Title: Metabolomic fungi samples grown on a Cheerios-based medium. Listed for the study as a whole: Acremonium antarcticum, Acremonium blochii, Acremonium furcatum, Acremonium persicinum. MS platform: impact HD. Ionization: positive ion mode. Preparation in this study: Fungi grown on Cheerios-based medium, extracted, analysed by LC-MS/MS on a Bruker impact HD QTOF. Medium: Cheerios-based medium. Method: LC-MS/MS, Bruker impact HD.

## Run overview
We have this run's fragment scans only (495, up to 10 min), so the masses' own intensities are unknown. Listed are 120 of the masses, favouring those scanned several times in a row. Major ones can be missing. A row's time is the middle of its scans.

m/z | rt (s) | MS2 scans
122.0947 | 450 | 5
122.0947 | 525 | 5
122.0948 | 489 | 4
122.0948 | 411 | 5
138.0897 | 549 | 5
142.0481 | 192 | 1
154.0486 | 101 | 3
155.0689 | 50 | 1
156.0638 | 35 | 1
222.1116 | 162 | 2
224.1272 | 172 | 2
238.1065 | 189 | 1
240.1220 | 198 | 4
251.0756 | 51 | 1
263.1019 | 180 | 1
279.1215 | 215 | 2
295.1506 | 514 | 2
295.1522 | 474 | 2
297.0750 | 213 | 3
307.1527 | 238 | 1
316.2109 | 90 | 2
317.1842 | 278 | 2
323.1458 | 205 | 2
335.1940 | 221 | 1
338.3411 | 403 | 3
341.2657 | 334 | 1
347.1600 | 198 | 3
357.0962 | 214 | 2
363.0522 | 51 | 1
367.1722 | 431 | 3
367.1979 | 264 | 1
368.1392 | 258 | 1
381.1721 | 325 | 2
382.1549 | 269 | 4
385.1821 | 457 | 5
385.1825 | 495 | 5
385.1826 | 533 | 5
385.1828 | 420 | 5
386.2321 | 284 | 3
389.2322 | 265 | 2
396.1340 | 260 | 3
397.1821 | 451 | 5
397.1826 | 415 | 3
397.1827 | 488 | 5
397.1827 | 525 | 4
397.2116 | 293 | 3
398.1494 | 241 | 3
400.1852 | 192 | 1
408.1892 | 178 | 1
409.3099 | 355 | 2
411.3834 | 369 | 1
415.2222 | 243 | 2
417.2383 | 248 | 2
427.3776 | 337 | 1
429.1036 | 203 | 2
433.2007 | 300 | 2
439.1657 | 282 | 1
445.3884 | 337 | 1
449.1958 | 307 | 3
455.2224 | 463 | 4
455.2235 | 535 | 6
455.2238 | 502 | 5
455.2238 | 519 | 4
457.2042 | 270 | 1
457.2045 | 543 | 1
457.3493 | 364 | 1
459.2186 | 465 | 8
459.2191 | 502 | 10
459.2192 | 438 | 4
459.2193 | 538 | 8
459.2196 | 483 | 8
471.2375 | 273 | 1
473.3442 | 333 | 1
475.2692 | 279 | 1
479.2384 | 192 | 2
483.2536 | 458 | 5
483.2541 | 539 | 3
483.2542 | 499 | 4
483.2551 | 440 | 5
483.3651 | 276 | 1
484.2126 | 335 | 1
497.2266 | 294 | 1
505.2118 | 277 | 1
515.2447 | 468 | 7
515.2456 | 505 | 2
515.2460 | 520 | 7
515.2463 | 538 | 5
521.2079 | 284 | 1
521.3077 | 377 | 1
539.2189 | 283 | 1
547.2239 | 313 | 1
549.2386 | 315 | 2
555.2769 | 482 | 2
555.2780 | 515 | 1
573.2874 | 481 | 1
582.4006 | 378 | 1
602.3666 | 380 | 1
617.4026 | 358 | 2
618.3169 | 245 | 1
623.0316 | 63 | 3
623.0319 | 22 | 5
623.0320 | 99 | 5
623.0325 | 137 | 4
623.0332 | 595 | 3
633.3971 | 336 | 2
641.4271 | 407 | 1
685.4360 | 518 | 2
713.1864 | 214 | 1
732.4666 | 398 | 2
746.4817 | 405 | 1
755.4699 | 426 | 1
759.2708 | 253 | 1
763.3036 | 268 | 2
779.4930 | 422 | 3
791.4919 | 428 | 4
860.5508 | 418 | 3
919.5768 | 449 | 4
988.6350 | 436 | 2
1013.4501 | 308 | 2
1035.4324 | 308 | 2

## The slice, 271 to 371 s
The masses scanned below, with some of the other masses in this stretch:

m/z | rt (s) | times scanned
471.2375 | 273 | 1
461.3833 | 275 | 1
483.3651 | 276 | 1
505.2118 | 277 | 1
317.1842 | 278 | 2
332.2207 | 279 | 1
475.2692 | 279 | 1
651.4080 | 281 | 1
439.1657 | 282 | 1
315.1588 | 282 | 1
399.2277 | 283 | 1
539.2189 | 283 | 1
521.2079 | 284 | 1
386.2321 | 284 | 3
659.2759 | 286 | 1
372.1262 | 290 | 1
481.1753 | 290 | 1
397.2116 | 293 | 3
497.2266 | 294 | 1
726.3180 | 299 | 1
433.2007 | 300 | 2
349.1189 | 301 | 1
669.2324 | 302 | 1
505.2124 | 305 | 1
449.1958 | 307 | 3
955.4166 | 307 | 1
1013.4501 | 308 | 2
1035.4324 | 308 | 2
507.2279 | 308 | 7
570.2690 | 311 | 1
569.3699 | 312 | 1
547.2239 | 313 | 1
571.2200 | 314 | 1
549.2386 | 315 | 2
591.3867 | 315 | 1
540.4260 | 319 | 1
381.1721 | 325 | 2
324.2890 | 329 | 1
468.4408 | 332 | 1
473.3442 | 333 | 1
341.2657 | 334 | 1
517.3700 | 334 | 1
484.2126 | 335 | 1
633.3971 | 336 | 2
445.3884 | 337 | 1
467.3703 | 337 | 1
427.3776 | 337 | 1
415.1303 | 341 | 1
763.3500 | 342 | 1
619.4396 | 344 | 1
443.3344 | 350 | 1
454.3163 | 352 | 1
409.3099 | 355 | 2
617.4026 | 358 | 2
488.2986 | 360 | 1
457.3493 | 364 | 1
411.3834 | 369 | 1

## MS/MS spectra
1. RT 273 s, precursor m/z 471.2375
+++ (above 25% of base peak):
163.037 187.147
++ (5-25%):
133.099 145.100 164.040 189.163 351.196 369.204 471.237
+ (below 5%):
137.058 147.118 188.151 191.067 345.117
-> Composition C27H35O7+; not identified further. Confidence 0.99. Likely class: Benzofurans.
Annotated peaks:
  471.237 C27H35O7+ (precursor)
  369.204 C23H29O4+
  351.196 C23H27O3+
  189.163 C14H21+
  187.147 C14H19+
  163.037 C9H7O3+
  145.100 C11H13+

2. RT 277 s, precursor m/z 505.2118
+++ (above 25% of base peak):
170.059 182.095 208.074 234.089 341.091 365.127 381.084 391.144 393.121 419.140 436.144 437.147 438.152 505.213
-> Precursor loses C5H8 to 437.147.

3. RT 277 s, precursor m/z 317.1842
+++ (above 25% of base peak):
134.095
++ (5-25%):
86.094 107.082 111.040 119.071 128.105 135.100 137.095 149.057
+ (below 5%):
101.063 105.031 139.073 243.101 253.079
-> Best ion formula, uncertain: C18H25N2O3+. Confidence 0.89.
Ranked candidates for C18H26N2O4 [M+H-H2O]+:
  Simplicilliumtide H, CCC(C)C(NC(C)=O)C(=O)N(C)C(Cc1ccccc1)C(=O)O (0.34)
  CC(=O)NC(CC(C)C)C(=O)N(C)C(Cc1ccccc1)C(=O)O (in silico) (0.06)
  other (0.60)
Annotated peaks:
  243.101 C15H15O3+ loss of C3H10N2
  137.095 C9H13O+
  107.082 C3H11N2O2+

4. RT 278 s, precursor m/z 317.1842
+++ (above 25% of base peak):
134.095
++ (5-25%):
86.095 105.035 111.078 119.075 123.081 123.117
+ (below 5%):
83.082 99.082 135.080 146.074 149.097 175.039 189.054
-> Best ion formula, uncertain: C18H25N2O3+. This scan alone may not settle the call. Confidence 0.87.
Ranked candidates for C18H26N2O4 [M+H-H2O]+:
  Simplicilliumtide H, CCC(C)C(NC(C)=O)C(=O)N(C)C(Cc1ccccc1)C(=O)O (0.28)
  CC(=O)NC(CC(C)C)C(=O)N(C)C(Cc1ccccc1)C(=O)O (in silico) (0.04)
  other (0.68)
Annotated peaks:
  189.054 C11H9O3+
  175.039 C10H7O3+
  149.097 C10H13O+
  135.080 C9H11O+
  134.095 C9H12N+
  123.117 C9H15+
  123.081 C8H11O+

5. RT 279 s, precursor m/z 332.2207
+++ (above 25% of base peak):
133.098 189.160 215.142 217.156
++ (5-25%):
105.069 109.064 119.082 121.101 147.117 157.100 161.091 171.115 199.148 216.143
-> Composition C20H30NO3+; not identified further. Confidence 0.99.
Annotated peaks:
  215.142 C15H19O+
  199.148 C15H19+
  171.115 C13H15+
  157.100 C12H13+
  147.117 C11H15+
  121.101 C9H13+
  109.064 C7H9O+
  105.069 C8H9+

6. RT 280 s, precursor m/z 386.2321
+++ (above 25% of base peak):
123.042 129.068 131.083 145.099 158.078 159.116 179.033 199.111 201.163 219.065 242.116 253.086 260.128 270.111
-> Ion C23H32NO4+, likely [M+H]+ of C23H31NO4; structure open. Confidence 0.83.
Annotated peaks:
  270.111 C16H16NO3+
  260.128 C15H18NO3+
  242.116 C15H16NO2+
  219.065 C12H11O4+
  201.163 C15H21+
  199.111 C14H15O+
  179.033 C9H7O4+
  159.116 C12H15+

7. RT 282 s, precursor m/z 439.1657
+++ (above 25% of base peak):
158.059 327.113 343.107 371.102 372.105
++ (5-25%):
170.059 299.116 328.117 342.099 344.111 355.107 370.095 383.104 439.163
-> Ion C27H23N2O4+, likely [M+H]+ of C27H22N2O4; structure open. Confidence 0.92.
Ranked candidates for C27H22N2O4 [M+H]+:
  Quinone C1-1, C=CC(C)(C)c1[nH]c2ccccc2c1C1=C(O)C(=O)C(c2c[nH]c3ccccc23)=C(O)C1=O (0.11)
  CC(C)=CCc1ccc2cc(C3=C(O)C(=O)C(c4cc5ccccc5[nH]4)=C(O)C3=O)[nH]c2c1 (0.06)
  CC(C)=CCn1cc(C2=C(O)C(=O)C(c3c[nH]c4ccccc34)=C(O)C2=O)c2ccccc21 (0.06)
  C=CC(C)(C)n1cc(C2=C(O)C(=O)C(c3c[nH]c4ccccc34)=C(O)C2=O)c2ccccc21 (0.06)
  other (0.71)
Annotated peaks:
  439.163 C27H23N2O4+ (precursor)
  383.104 C23H15N2O4+ loss of C4H8
  371.102 C22H15N2O4+ loss of C5H8
  355.107 C22H15N2O3+ loss of C5H8O
  343.107 C21H15N2O3+ loss of C6H8O
  327.113 C21H15N2O2+
  299.116 C20H15N2O+
  170.059 C11H8NO+
  158.059 C10H8NO+

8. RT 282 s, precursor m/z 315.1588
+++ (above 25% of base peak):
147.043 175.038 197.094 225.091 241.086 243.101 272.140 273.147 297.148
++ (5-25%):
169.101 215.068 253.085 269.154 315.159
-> Composition C19H23O4+; not identified further. Confidence 1.00.
Annotated peaks:
  315.159 C19H23O4+ (precursor)
  297.148 C19H21O3+ loss of H2O
  273.147 C17H21O3+ loss of C2H2O
  269.154 C18H21O2+ loss of CH2O2
  253.085 C16H13O3+
  243.101 C15H15O3+ loss of C4H8O
  241.086 C15H13O3+ loss of C4H10O
  225.091 C15H13O2+ loss of C4H10O2
  215.068 C13H11O3+
  197.094 C14H13O+
  175.038 C10H7O3+
  169.101 C13H13+
  147.043 C9H7O2+

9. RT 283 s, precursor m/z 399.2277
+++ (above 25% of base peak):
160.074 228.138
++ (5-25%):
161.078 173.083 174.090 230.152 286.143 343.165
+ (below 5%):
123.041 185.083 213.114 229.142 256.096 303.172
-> Best ion formula, uncertain: C23H31N2O4+. Confidence 0.55.
Annotated peaks:
  343.165 C19H23N2O4+ loss of C4H8
  286.143 C17H20NO3+
  230.152 C15H20NO+
  228.138 C15H18NO+
  174.090 C11H12NO+
  160.074 C10H10NO+

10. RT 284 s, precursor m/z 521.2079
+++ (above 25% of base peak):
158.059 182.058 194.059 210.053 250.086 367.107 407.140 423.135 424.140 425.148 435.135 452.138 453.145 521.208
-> Candidate ion formulas, none certain: C32H29N2O5+, score 0.24; C24H33N4O7S+, score 0.10. Precursor loses C5H8 to 453.145.

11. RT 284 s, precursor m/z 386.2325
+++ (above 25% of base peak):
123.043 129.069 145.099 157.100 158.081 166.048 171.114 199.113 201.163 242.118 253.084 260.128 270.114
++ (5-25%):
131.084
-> Ion C23H32NO4+, likely [M+H]+ of C23H31NO4; structure open. Confidence 0.85.
Annotated peaks:
  270.114 C16H16NO3+
  260.128 C15H18NO3+
  242.118 C15H16NO2+
  201.163 C15H21+
  199.113 C14H15O+
  166.048 C8H8NO3+
  158.081 C7H12NO3+
  157.100 C12H13+
  131.084 C10H11+
  129.069 C10H9+

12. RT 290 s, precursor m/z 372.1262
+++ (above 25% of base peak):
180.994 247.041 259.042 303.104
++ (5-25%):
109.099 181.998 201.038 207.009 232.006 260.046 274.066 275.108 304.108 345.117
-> Candidate ion formulas, none certain: C20H22NO4S+, score 0.63. The first would be C20H21NO4S as [M+H]+. If C20H22NO4S+: assigned ions: 345.117 C19H21O4S+, 303.104 C17H19O3S+, 259.042 C14H11O3S+, 247.041 C13H11O3S+, 232.006 C11H6NO3S+, 207.009 C10H7O3S+, 201.038 C12H9OS+, 180.994 C8H5O3S+.

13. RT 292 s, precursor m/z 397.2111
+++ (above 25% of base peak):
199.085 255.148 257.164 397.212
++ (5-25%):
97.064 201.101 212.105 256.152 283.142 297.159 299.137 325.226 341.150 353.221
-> Candidate ion formulas, none certain: C23H29N2O4+, score 0.63. The first would be C23H28N2O4 as [M+H]+. If C23H29N2O4+: fragment formulas: 353.221 C22H29N2O2+, 341.150 C19H21N2O4+, 325.226 C21H29N2O+, 299.137 C17H19N2O3+, 297.159 C18H21N2O2+, 283.142 C17H19N2O2+, 257.164 C16H21N2O+, 255.148 C16H19N2O+, 201.101 C12H13N2O+, 199.085 C12H11N2O+, 97.064 C6H9O+. Precursor loses CO2 to 353.221, C4H8 to 341.150.

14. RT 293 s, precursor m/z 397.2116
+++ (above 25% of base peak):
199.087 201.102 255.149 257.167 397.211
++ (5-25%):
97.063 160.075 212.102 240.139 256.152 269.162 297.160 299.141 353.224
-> Best ion formula, uncertain: C23H29N2O4+. Confidence 0.57.
Annotated peaks:
  397.211 C23H29N2O4+ (precursor)
  353.224 C22H29N2O2+ loss of CO2
  299.141 C22H19O+
  297.160 C18H21N2O2+
  255.149 C16H19N2O+
  240.139 C16H18NO+
  201.102 C12H13N2O+
  199.087 C12H11N2O+
  160.075 C10H10NO+
  97.063 C6H9O+

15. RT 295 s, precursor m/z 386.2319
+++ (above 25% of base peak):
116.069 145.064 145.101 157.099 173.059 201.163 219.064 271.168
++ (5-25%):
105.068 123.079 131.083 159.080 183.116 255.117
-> Ion C23H32NO4+, likely [M+H]+ of C23H31NO4; structure open. This scan alone may not settle the call. Confidence 0.74.
Annotated peaks:
  271.168 C18H23O2+
  255.117 C20H15+
  219.064 C12H11O4+
  201.163 C15H21+
  183.116 C14H15+
  173.059 C11H9O2+
  159.080 C11H11O+
  145.101 C11H13+
  145.064 C10H9O+
  123.079 C8H11O+
  116.069 C5H10NO2+

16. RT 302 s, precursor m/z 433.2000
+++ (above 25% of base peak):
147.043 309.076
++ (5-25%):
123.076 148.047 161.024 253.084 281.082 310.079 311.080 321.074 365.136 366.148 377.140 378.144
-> Ion C27H29O5+, likely [M+H]+ of C27H28O5; structure open. This scan alone may not settle the call. Confidence 0.91.
Ranked candidates for C27H28O5 [M+H]+:
  aspulvinone H, CC(C)=CCc1cc(C=C2OC(=O)C(c3ccc(O)c(CC=C(C)C)c3)=C2O)ccc1O (0.37)
  other (0.63)
Annotated peaks:
  377.140 C23H21O5+ loss of C4H8
  365.136 C22H21O5+ loss of C5H8
  321.074 C19H13O5+
  309.076 C18H13O5+
  281.082 C17H13O4+
  253.084 C16H13O3+
  161.024 C9H5O3+
  147.043 C9H7O2+

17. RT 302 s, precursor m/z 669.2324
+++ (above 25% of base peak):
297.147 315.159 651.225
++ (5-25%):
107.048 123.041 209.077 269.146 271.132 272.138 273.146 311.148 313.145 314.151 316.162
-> Candidate ion formulas, none certain: C26H41N2O18+, score 0.12.

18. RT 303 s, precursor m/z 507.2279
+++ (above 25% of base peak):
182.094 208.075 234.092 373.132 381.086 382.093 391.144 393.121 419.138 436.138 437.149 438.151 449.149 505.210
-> [M+H]+ of C32H30N2O4, probably Asperphenamate, O=C(NC(COC(=O)C(Cc1ccccc1)NC(=O)c1ccccc1)Cc1ccccc1)c1ccccc1. This scan alone may not settle the call. Confidence 0.76.
Ranked candidates for C32H30N2O4 [M+H]+:
  Asperphenamate, O=C(NC(COC(=O)C(Cc1ccccc1)NC(=O)c1ccccc1)Cc1ccccc1)c1ccccc1 (0.76)
  other (0.24)
Annotated peaks:
  449.149 C28H21N2O4+ loss of C4H10
  437.149 C27H21N2O4+ loss of C5H10
  419.138 C27H19N2O3+ loss of C5H12O
  393.121 C25H17N2O3+
  381.086 C23H13N2O4+
  373.132 C26H17N2O+
  234.092 C16H12NO+
  208.075 C14H10NO+

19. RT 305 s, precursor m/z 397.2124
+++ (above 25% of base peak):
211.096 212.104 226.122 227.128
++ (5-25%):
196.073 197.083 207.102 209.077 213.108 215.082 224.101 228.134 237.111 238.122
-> Ion C23H29N2O4+, likely [M+H]+ of C23H28N2O4; structure open. Confidence 0.79.
Annotated peaks:
  238.122 C16H16NO+
  226.122 C15H16NO+
  215.082 C12H11N2O2+
  211.096 C11H15O4+
  207.102 C12H15O3+

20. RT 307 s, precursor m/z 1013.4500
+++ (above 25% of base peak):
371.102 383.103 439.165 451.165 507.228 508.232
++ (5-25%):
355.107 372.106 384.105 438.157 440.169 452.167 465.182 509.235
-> Appears at about the same time as scan 18, and together they fit one molecule, C32H30N2O4, as [M+H]+ there and [2M+H]+ here. [2M+H]+ of C32H30N2O4; best candidate, uncertain: Asperphenamate, O=C(NC(COC(=O)C(Cc1ccccc1)NC(=O)c1ccccc1)Cc1ccccc1)c1ccccc1. Another ion of the same compound would help confirm this. Confidence 0.70.
Annotated peaks:
  371.102 C22H15N2O4+
  355.107 C22H15N2O3+

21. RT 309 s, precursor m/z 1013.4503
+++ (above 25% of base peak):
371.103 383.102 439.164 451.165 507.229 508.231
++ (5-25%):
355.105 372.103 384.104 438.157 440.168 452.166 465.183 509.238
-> Appears at about the same time as scan 18, and the two masses fit one molecule, C32H30N2O4, as [M+H]+ there and [2M+H]+ here. [2M+H]+ of C32H30N2O4; best candidate, uncertain: Asperphenamate, O=C(NC(COC(=O)C(Cc1ccccc1)NC(=O)c1ccccc1)Cc1ccccc1)c1ccccc1. Another ion of the same compound would help confirm this. Confidence 0.65.
Annotated peaks:
  509.238 C27H33N4O6+
  439.164 C27H23N2O4+
  383.102 C23H15N2O4+
  371.103 C22H15N2O4+

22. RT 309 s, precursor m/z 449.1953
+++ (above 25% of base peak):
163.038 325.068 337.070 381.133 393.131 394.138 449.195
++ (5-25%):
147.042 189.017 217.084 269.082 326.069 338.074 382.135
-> Ion C27H29O6+, likely [M+H]+ of C27H28O6; structure open. Confidence 0.91.
Ranked candidates for C27H28O6 [M+H]+:
  Aspulvinone O, CC(C)=CCc1cc(C=C2OC(=O)C(c3cc(CC=C(C)C)c(O)cc3O)=C2O)ccc1O (0.48)
  other (0.52)
Annotated peaks:
  449.195 C27H29O6+ (precursor)
  393.131 C23H21O6+ loss of C4H8
  381.133 C22H21O6+ loss of C5H8
  337.070 C19H13O6+
  325.068 C18H13O6+
  269.082 C16H13O4+
  217.084 C13H13O3+
  163.038 C9H7O3+

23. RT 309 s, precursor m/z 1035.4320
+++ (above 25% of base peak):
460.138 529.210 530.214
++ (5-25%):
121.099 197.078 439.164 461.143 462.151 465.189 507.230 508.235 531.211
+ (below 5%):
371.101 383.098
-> Appears at about the same time as scan 18, and together they fit one molecule, C32H30N2O4, as [M+H]+ there and [2M+Na]+ here. The ion is then C64H60N4NaO8+.

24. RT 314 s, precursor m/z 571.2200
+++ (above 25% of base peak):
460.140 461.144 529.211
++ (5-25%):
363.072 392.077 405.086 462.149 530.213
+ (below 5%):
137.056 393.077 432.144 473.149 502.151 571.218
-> Ion C34H32N2NaO5+, likely [M+Na]+ of C34H32N2O5; structure open. Confidence 0.80. Likely class: Indoles and derivatives.
Ranked candidates for C34H32N2O5 [M+Na]+:
  C=CC(C)(C)n1cc(C2=C(O)C(=O)C(c3c(CC=C(C)C)[nH]c4ccccc34)=C(OC(C)=O)C2=O)c2ccccc21 (0.14)
  Asterriquinone SU-5500, CC(=O)OC1=C(c2c(CC=C(C)C)[nH]c3ccccc23)C(=O)C(O)=C(c2c(CC=C(C)C)[nH]c3ccccc23)C1=O (0.05)
  ARQ monoacetate, C=CC(C)(C)n1cc(C2=C(O)C(=O)C(c3cn(C(C)(C)C=C)c4ccccc34)=C(OC(C)=O)C2=O)c2ccccc21 (0.05)
  C=CC(C)(C)n1cc(C2=C(OC(C)=O)C(=O)C(c3c[nH]c4c(CC=C(C)C)cccc34)=C(O)C2=O)c2ccccc21 (in silico) (0.04)
  other (0.72)
Annotated peaks:
  571.218 C34H32N2NaO5+ (precursor)
  393.077 C25H13O5+
  363.072 C21H12N2NaO3+

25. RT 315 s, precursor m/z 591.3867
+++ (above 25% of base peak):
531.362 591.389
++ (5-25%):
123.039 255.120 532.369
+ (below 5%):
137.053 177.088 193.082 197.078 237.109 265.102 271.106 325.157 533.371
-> Best ion formula, uncertain: C32H56NaO8+. Confidence 0.57.
Annotated peaks:
  591.389 C32H56NaO8+ (precursor)
  531.362 C30H52NaO6+ loss of C2H4O2
  197.078 C8H14NaO4+
  193.082 C9H14NaO3+
  177.088 C9H14NaO2+

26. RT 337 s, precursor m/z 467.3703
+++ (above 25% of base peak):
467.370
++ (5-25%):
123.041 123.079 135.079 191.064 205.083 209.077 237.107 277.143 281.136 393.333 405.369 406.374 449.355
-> Ion C26H52NaO5+, likely [M+Na]+ of C26H52O5; structure open. Another ion of the same compound would help confirm this. Confidence 0.73.
Annotated peaks:
  467.370 C26H52NaO5+ (precursor)
  405.369 C25H50NaO2+ loss of CH2O3
  135.079 C7H12NaO+

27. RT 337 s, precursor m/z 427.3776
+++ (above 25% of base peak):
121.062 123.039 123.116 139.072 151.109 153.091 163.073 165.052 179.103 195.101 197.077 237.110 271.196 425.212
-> Best ion formula, uncertain: C26H51O4+. Another ion of the same compound would help confirm this. Some main peaks are unassigned, so the spectrum may be mixed.

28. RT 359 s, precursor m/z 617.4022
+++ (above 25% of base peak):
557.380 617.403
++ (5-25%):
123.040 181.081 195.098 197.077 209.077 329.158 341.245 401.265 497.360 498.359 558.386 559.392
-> Ion C34H58NaO8+, likely [M+Na]+ of C34H58O8; structure open. Confidence 0.91. Likely class: Prenol lipids.
Annotated peaks:
  617.403 C34H58NaO8+ (precursor)
  559.392 C32H56NaO6+ loss of C2H2O2
  557.380 C32H54NaO6+ loss of C2H4O2
  197.077 C8H14NaO4+

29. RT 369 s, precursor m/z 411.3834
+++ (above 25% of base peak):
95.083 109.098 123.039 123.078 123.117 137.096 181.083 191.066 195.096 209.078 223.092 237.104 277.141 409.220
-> Best ion formula, uncertain: C26H51O3+. This scan alone may not settle the call. Some main peaks are unassigned, so the spectrum may be mixed.

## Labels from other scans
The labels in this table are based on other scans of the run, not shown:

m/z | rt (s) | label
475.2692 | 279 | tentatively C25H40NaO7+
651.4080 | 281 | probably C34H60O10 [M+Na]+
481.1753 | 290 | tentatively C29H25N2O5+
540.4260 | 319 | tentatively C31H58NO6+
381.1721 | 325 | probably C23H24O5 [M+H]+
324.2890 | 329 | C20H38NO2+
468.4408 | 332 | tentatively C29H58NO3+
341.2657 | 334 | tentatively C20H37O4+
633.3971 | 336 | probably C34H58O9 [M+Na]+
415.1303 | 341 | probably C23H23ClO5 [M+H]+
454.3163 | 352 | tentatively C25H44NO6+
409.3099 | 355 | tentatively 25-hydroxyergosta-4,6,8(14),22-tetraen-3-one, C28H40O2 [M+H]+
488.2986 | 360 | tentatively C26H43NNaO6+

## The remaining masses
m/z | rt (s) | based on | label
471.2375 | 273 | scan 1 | C27H35O7+
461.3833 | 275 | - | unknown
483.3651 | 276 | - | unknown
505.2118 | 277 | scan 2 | unknown
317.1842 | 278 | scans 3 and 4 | tentatively C18H25N2O3+
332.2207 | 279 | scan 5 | C20H30NO3+
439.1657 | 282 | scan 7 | probably C27H22N2O4 [M+H]+
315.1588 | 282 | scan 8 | C19H23O4+
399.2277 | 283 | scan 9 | tentatively C23H31N2O4+
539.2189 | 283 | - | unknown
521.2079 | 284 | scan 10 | unknown
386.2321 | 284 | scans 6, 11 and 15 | probably C23H31NO4 [M+H]+
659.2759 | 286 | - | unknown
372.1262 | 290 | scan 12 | unknown
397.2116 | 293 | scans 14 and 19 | probably C23H28N2O4 [M+H]+
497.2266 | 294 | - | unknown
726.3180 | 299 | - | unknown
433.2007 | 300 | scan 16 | probably C27H28O5 [M+H]+
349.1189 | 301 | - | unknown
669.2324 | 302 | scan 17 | unknown
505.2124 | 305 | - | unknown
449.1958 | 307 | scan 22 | probably C27H28O6 [M+H]+
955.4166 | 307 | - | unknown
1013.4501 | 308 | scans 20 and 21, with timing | probably [2M+H]+ of the molecule that gives 507.2279 (likely Asperphenamate)
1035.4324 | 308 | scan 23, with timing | probably [2M+Na]+ of the molecule that gives 507.2279 (likely Asperphenamate)
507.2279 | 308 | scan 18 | likely Asperphenamate, C32H30N2O4 [M+H]+
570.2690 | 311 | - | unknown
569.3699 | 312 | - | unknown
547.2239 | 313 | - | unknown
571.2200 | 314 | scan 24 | probably C34H32N2O5 [M+Na]+
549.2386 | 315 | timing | probably [M+H]+ of the molecule that gives 571.2200 (C34H32N2O5)
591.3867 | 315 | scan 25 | tentatively C32H56NaO8+
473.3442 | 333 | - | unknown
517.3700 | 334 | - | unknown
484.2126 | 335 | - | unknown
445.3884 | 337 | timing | probably [M+H]+ of the molecule that gives 467.3703 (C26H52O5)
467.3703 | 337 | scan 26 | probably C26H52O5 [M+Na]+
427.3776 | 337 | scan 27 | tentatively C26H51O4+ (the spectrum may be mixed)
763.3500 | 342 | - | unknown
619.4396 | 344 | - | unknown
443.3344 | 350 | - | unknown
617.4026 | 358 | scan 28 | probably C34H58O8 [M+Na]+
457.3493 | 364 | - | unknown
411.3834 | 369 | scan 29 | tentatively C26H51O3+ (the spectrum may be mixed)

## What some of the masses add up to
- At 308 s, 3 masses probably come from one molecule, likely Asperphenamate (C32H30N2O4): 507.2279 [M+H]+, 1013.4501 [2M+H]+ and 1035.4324 [2M+Na]+.
- At 314 s, 2 masses probably come from one molecule, C34H32N2O5: 571.2200 [M+Na]+ and 549.2386 [M+H]+.
- At 337 s, 2 masses probably come from one molecule, C26H52O5: 467.3703 [M+Na]+ and 445.3884 [M+H]+.